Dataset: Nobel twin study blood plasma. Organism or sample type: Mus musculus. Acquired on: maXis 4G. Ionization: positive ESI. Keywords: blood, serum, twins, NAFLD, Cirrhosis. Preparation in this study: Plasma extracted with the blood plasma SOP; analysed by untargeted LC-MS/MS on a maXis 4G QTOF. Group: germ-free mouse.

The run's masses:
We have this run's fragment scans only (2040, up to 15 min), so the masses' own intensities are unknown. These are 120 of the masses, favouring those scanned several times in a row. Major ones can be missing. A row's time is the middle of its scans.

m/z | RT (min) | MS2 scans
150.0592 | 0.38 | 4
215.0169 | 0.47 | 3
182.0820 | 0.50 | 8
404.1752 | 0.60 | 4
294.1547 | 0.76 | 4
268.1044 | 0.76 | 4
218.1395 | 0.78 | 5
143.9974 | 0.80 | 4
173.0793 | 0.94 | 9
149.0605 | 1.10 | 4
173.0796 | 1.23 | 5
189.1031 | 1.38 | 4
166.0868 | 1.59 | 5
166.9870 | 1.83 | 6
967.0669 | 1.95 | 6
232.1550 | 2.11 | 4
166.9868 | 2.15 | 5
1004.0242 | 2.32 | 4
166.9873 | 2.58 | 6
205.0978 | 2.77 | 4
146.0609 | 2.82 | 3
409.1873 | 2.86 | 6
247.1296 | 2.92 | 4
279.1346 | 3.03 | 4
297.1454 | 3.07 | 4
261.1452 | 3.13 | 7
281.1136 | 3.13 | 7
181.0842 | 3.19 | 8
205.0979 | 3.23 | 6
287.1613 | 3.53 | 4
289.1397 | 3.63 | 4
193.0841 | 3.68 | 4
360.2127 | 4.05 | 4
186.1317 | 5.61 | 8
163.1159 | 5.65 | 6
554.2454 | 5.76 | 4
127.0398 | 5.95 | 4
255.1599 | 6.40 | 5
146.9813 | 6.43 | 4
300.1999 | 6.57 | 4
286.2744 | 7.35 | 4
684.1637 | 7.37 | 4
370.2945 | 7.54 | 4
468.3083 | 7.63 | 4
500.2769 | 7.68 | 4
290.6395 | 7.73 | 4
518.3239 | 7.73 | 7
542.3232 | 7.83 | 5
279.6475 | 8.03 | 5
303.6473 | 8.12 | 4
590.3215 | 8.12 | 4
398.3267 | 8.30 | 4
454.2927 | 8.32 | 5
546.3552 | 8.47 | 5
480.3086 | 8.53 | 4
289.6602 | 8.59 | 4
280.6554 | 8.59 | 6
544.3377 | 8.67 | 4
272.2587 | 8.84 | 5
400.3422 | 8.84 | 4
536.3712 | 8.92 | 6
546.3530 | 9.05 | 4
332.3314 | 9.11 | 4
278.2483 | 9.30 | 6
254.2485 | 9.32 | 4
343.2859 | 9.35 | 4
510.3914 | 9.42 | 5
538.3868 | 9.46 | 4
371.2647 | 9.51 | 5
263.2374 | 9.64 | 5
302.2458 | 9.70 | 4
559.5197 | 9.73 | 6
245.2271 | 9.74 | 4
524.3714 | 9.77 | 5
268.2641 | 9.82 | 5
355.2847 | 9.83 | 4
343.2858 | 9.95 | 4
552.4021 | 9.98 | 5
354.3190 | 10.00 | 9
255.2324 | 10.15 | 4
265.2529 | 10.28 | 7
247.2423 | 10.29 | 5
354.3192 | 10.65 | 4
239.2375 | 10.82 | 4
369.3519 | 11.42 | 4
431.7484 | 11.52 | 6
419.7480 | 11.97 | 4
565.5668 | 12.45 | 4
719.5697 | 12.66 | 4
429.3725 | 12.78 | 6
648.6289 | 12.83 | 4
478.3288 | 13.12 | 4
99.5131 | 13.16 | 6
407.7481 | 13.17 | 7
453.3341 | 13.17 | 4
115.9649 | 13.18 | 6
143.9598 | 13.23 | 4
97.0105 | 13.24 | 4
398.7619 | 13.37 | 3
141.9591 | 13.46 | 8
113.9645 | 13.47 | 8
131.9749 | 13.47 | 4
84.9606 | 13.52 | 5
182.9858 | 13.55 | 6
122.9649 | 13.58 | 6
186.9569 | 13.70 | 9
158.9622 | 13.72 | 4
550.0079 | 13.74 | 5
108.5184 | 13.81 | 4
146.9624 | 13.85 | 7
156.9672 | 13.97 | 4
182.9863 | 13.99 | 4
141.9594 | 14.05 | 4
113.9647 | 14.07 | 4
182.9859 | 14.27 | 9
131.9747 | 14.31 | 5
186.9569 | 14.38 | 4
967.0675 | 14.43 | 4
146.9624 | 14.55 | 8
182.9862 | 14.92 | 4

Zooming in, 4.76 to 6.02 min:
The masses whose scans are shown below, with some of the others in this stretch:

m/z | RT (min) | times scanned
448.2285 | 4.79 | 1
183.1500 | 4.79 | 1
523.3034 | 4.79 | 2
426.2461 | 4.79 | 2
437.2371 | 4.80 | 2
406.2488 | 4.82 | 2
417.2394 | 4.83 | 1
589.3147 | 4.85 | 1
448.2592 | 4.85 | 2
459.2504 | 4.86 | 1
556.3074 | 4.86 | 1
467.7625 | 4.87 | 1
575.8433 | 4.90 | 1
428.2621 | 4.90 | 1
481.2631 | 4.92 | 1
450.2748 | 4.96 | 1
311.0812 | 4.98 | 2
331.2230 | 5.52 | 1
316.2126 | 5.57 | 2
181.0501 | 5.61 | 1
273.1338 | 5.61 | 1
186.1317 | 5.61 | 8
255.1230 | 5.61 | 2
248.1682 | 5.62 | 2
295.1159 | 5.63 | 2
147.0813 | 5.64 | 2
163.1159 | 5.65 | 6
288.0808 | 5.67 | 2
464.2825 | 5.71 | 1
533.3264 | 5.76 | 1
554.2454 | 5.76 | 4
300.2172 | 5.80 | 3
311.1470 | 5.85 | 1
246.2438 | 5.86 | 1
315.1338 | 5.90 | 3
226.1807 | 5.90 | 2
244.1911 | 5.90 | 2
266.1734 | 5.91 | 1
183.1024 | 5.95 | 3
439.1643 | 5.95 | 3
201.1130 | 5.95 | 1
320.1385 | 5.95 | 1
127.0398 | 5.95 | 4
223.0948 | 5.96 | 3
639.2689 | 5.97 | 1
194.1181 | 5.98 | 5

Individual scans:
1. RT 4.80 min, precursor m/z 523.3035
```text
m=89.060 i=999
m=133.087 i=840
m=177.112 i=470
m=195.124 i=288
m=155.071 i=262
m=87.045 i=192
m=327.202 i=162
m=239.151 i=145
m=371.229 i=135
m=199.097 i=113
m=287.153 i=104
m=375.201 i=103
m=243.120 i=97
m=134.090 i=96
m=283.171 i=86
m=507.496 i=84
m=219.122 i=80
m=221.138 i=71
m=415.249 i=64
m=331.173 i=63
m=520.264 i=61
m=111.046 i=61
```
Ion formula probably C30H44NaO6+. This scan alone may not settle the call.
Peaks: m/z 87.045 C4H7O2+; m/z 111.046 C6H7O2+; m/z 155.071 C8H11O3+; m/z 195.124 C8H19O5+; m/z 199.097 C10H15O4+; m/z 239.151 C10H23O6+; m/z 283.171 C19H23O2+

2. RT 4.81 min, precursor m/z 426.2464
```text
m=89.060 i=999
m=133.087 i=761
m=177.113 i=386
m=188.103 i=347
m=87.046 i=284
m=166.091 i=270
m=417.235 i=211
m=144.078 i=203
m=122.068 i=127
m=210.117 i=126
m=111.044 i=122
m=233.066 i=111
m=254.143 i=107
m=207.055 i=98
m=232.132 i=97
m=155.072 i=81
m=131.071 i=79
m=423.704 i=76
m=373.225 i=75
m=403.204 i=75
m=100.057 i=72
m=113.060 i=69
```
By mass alone: 155.072 C8H11O3+, 133.087 C6H13O3+, 131.071 C6H11O3+, 113.060 C6H9O2+, 89.060 C4H9O2+. Commonly read as 133.087 (polyethylene glycol unit), 89.060 (polyethylene glycol unit), though other structures fit. Formula: undetermined. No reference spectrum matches.

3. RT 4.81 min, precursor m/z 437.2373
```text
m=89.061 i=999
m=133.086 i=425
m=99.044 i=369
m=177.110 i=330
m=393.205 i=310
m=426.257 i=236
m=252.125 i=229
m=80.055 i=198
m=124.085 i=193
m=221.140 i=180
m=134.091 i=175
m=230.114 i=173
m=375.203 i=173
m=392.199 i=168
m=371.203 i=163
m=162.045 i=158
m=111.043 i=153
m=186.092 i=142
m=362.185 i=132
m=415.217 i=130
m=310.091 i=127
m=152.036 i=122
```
By mass alone: 89.061 C4H9O2+. Commonly read as 89.061 (polyethylene glycol unit), though other structures fit. Formula: undetermined. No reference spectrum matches.

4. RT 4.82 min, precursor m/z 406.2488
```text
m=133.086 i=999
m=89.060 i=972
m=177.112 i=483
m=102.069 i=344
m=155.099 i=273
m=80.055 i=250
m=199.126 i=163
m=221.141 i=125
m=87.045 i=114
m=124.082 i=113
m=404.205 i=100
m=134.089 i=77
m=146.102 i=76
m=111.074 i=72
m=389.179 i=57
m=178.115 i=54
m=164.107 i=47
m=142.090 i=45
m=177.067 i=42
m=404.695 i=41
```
By mass alone: 89.060 C4H9O2+, 87.045 C4H7O2+. Commonly read as 89.060 (polyethylene glycol unit), though other structures fit. Formula: undetermined. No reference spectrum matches.

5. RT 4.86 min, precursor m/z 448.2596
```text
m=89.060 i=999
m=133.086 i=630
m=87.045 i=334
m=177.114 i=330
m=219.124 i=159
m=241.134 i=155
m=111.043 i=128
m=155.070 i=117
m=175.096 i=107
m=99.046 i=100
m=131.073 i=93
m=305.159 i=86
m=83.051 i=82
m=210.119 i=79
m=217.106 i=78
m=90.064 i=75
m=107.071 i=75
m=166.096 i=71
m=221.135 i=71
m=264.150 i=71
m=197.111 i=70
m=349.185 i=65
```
By mass alone: 107.071 C4H11O3+, 89.060 C4H9O2+, 87.045 C4H7O2+. Commonly read as 89.060 (polyethylene glycol unit), though other structures fit. Formula: undetermined. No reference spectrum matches.

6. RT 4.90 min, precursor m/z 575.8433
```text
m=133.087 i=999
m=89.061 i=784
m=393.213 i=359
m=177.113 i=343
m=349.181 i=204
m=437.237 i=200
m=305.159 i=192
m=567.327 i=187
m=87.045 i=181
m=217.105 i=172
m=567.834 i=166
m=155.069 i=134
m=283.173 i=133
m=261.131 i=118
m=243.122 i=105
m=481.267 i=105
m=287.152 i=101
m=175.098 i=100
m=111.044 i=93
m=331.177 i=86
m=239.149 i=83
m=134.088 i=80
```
By mass alone: 133.087 C6H13O3+, 89.061 C4H9O2+, 87.045 C4H7O2+. Commonly read as 133.087 (polyethylene glycol unit), 89.061 (polyethylene glycol unit), though other structures fit. Formula: undetermined. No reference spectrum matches.

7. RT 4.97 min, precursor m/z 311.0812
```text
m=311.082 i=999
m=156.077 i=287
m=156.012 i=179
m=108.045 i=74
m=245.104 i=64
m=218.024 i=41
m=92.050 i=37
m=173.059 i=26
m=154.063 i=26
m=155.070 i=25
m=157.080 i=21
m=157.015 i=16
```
[M+H]+ of C12H14N4O4S, probably Sulfadimethoxine, COc1cc(NS(=O)(=O)c2ccc(N)cc2)nc(OC)n1.
Peaks: m/z 92.050 C6H6N+ (*c1ccc(N)cc1); m/z 108.045 C6H6NO+; m/z 156.012 C6H6NO2S+ (*S(=O)(=O)c1ccc(N)cc1); m/z 156.077 C6H10N3O2+ (*Nc1cc(OC)nc(OC)n1); m/z 218.024 C6H8N3O4S+ (*S(=O)(=O)Nc1cc(OC)nc(OC)n1); m/z 311.082 C12H15N4O4S+ precursor
Candidates for C12H14N4O4S [M+H]+, with the chance of each: Sulfadimethoxine, COc1cc(NS(=O)(=O)c2ccc(N)cc2)nc(OC)n1 (0.79); sulphamoprine, COc1cc(OC)nc(NS(=O)(=O)c2ccc(N)cc2)n1 (0.09); Sulfadoxine, COc1ncnc(NS(=O)(=O)c2ccc(N)cc2)c1OC (0.05); not listed (0.07)

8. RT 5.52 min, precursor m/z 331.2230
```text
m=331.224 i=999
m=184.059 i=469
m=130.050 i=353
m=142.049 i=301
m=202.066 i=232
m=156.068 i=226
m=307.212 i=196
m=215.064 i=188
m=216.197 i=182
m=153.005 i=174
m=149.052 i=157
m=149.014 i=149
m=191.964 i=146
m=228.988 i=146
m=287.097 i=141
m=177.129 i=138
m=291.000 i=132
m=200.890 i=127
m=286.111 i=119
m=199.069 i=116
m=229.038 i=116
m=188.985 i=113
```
By mass alone: 130.050 C5H8NO3+. Formula: undetermined. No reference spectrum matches.

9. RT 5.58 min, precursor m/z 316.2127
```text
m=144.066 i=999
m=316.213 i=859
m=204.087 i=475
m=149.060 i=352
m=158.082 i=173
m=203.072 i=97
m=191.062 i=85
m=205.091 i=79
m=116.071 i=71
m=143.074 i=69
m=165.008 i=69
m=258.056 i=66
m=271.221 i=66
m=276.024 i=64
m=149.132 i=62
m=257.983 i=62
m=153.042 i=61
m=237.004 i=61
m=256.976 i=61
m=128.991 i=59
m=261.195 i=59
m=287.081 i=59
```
Ion formula probably C16H30NO5+.
Peaks: m/z 116.071 C5H10NO2+; m/z 144.066 C6H10NO3+; m/z 149.060 C9H9O2+; m/z 158.082 C7H12NO3+; m/z 316.213 C16H30NO5+ precursor

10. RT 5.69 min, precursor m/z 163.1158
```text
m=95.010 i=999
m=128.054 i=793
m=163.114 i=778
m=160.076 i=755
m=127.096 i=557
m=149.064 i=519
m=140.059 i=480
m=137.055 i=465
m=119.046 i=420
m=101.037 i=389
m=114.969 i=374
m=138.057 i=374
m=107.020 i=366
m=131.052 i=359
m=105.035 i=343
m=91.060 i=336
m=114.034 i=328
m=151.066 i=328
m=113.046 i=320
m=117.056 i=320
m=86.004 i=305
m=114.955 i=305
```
Neutral losses: 2 H2O to 127.096. Formula: undetermined. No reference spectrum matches.

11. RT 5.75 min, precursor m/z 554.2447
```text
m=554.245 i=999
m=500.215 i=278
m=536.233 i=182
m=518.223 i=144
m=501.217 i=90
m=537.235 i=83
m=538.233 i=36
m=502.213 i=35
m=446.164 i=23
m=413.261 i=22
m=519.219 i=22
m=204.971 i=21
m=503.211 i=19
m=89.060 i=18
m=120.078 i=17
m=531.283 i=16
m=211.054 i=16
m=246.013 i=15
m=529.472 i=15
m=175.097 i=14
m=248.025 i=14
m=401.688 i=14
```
Neutral losses: 3 H2O to 500.215. By mass alone: 89.060 C4H9O2+. Formula: undetermined. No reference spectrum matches.

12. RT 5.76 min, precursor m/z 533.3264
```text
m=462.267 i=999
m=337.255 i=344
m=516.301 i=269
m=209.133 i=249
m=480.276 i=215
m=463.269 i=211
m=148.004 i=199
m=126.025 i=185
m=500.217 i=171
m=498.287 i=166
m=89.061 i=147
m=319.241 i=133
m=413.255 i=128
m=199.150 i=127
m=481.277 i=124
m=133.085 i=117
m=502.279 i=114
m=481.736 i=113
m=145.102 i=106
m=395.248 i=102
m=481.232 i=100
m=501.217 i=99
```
Tentatively Taurocholic acid, CC(CCC(=O)NCCS(=O)(=O)O)C1CCC2C3C(O)CC4CC(O)CCC4(C)C3CC(O)C12C or a related isomer (C26H45NO7S, [M+NH4]+).
Peaks: m/z 126.025 C5H6N2S+•; m/z 145.102 C11H13+; m/z 199.150 C15H19+; m/z 209.133 C8H21N2O2S+; m/z 319.241 C19H31N2O2+; m/z 395.248 C19H39O6S+; m/z 413.255 C22H37O7+; m/z 481.277 C25H41N2O5S+; m/z 516.301 C26H46NO7S+ (NH3 lost)

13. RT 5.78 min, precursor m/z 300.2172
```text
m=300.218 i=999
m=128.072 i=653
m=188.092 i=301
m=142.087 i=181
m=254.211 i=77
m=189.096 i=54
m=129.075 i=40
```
Ion C16H30NO4+, likely [M+H]+ of C16H29NO4; structure open. This scan alone may not settle the call.
Peaks: m/z 128.072 C6H10NO2+; m/z 142.087 C7H12NO2+; m/z 300.218 C16H30NO4+ precursor

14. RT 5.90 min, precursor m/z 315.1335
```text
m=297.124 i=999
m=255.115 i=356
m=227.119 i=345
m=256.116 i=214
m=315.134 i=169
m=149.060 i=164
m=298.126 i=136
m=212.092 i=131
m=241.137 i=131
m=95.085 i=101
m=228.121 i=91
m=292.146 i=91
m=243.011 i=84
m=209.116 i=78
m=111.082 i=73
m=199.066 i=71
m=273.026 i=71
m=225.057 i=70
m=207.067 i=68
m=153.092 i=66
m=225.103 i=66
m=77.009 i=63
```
Ion C17H19N2O4+, likely [M+H]+ of C17H18N2O4; structure open.
Peaks: m/z 153.092 C9H13O2+; m/z 207.067 C11H11O4+; m/z 212.092 C10H14NO4+; m/z 225.057 C14H9O3+ (C3H10N2O lost); m/z 225.103 C14H13N2O+ (C3H6O3 lost); m/z 227.119 C14H15N2O+ (C3H4O3 lost); m/z 255.115 C15H15N2O2+ (C2H4O2 lost); m/z 297.124 C17H17N2O3+ (H2O lost); m/z 315.134 C17H19N2O4+ precursor

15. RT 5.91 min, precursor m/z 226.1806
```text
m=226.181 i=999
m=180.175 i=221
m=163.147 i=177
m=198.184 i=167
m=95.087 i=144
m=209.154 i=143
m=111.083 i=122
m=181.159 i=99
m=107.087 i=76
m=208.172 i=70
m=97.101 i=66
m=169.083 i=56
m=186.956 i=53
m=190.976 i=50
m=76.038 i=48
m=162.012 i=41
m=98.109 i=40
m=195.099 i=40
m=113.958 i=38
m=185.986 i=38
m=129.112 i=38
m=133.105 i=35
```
Composition C13H24NO2+; not identified further.

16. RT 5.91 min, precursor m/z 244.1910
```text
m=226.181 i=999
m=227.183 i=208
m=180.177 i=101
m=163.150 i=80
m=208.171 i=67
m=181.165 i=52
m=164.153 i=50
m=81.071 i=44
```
Tentatively N-Undecanoylglycine, CCCCCCCCCCC(=O)NCC(=O)O or a related isomer (C13H25NO3, [M+H]+). This scan alone may not settle the call.
Peaks: m/z 81.071 C6H9+; m/z 163.150 C12H19+; m/z 180.177 C12H22N+ (CH2O2 + H2O lost); m/z 208.171 C13H22NO+ (2 H2O lost); m/z 226.181 C13H24NO2+ (H2O lost)
Candidates for C13H25NO3 [M+H]+, with the chance of each: N-Undecanoylglycine, CCCCCCCCCCC(=O)NCC(=O)O (0.39); not listed (0.61)

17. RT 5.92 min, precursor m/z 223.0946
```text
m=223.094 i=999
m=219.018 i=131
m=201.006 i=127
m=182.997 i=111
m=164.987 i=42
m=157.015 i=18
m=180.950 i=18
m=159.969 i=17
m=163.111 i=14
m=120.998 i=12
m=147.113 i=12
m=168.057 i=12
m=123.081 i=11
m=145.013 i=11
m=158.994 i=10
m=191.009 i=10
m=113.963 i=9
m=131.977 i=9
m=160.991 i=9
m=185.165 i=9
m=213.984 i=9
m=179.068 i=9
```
By mass alone: 147.113 C6H15N2O2+, 123.081 C8H11O+. Formula: undetermined. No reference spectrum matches.

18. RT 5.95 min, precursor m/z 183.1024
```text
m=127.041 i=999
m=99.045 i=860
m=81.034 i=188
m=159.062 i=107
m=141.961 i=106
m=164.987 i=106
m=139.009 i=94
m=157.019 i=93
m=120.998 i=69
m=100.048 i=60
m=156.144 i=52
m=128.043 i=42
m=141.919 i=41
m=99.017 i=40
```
Ion formula probably C10H15O3+. May be an in-source fragment.

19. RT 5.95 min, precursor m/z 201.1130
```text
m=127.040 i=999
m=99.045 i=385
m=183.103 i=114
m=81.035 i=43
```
Ion formula probably C10H17O4+. Another ion of the same compound would help confirm this.
Peaks: m/z 81.035 C5H5O+; m/z 99.045 C5H7O2+; m/z 127.040 C6H7O3+ (C4H10O lost); m/z 183.103 C10H15O3+ (H2O lost)

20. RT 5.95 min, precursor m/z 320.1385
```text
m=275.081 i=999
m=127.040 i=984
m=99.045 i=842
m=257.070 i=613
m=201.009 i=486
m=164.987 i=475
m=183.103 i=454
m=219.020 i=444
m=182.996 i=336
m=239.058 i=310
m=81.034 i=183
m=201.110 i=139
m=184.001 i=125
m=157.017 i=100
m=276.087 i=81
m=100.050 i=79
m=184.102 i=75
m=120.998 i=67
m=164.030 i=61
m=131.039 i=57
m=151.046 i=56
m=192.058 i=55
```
Neutral losses: C2H7N to 275.081. By mass alone: 127.040 C6H7O3+, 99.045 C5H7O2+, 81.034 C5H5O+. Formula: undetermined. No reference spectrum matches.

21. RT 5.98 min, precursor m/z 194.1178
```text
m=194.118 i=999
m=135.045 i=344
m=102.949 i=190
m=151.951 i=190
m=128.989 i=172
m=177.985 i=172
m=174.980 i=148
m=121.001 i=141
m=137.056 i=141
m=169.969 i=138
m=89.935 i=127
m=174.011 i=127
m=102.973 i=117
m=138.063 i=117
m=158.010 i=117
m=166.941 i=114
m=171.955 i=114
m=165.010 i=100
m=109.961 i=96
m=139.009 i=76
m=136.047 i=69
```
Ion formula probably C11H16NO2+. Some main peaks are unassigned, so the spectrum may be mixed.

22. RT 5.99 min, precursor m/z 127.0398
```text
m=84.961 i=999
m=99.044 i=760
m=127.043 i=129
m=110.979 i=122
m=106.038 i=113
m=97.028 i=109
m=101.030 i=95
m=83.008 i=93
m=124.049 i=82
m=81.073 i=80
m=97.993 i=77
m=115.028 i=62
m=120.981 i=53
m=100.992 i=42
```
Ion formula probably C6H7O3+. Some main peaks are unassigned, so the spectrum may be mixed.

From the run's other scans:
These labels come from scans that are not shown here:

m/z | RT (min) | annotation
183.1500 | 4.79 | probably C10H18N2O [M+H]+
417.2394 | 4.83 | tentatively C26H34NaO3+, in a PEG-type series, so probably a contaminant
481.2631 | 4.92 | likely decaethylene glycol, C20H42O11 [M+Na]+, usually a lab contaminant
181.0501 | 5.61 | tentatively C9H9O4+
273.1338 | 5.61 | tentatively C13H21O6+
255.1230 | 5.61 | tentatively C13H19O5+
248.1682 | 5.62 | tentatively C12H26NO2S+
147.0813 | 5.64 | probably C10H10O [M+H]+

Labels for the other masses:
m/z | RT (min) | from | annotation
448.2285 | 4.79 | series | likely a PEG-type polymer or detergent, one of a series 44.026 Da apart in neutral mass
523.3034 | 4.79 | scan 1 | tentatively C30H44NaO6+
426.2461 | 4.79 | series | likely a PEG-type polymer or detergent, one of a series 44.026 Da apart in neutral mass
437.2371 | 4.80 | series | likely a PEG-type polymer or detergent, one of a series 44.026 Da apart in neutral mass
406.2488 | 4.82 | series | likely a PEG-type polymer or detergent, one of a series 44.026 Da apart in neutral mass
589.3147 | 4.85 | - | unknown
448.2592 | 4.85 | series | likely a PEG-type polymer or detergent, one of a series 44.026 Da apart in neutral mass
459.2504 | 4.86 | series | likely a PEG-type polymer or detergent, one of a series 44.026 Da apart in neutral mass
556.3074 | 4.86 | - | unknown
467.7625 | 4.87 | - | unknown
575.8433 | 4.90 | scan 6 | unknown
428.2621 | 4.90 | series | likely a PEG-type polymer or detergent, one of a series 44.026 Da apart in neutral mass
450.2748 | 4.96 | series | likely a PEG-type polymer or detergent, one of a series 44.026 Da apart in neutral mass
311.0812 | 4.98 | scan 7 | likely Sulfadimethoxine, C12H14N4O4S [M+H]+, often an added standard
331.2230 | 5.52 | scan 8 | unknown
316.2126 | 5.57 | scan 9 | tentatively C16H30NO5+
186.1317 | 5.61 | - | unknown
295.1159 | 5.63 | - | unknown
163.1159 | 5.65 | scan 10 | unknown
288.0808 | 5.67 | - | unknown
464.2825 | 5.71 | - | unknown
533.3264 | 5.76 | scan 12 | tentatively Taurocholic acid or an isomer, C26H45NO7S [M+NH4]+
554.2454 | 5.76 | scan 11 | unknown
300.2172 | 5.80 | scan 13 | probably C16H29NO4 [M+H]+
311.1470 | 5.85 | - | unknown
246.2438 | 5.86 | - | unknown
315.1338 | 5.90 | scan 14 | probably C17H18N2O4 [M+H]+
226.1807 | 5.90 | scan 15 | probably C13H24NO2+
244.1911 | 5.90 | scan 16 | tentatively N-Undecanoylglycine or an isomer, C13H25NO3 [M+H]+
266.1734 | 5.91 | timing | probably [M+Na]+ of the molecule that gives 244.1911 (tentatively N-Undecanoylglycine or an isomer)
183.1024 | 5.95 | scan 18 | tentatively C10H15O3+
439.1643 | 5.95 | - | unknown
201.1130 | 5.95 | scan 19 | tentatively C10H17O4+
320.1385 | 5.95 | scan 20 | unknown
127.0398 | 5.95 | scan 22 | tentatively C6H7O3+ (the spectrum may be mixed)
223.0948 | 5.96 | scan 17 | unknown
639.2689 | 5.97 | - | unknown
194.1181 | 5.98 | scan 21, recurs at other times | tentatively C11H16NO2+ (the spectrum may be mixed) (perhaps background, or a peak's tail)

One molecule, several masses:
- At 5.90 min, 2 masses probably come from one molecule, tentatively N-Undecanoylglycine or an isomer (C13H25NO3): 244.1911 [M+H]+ and 266.1734 [M+Na]+.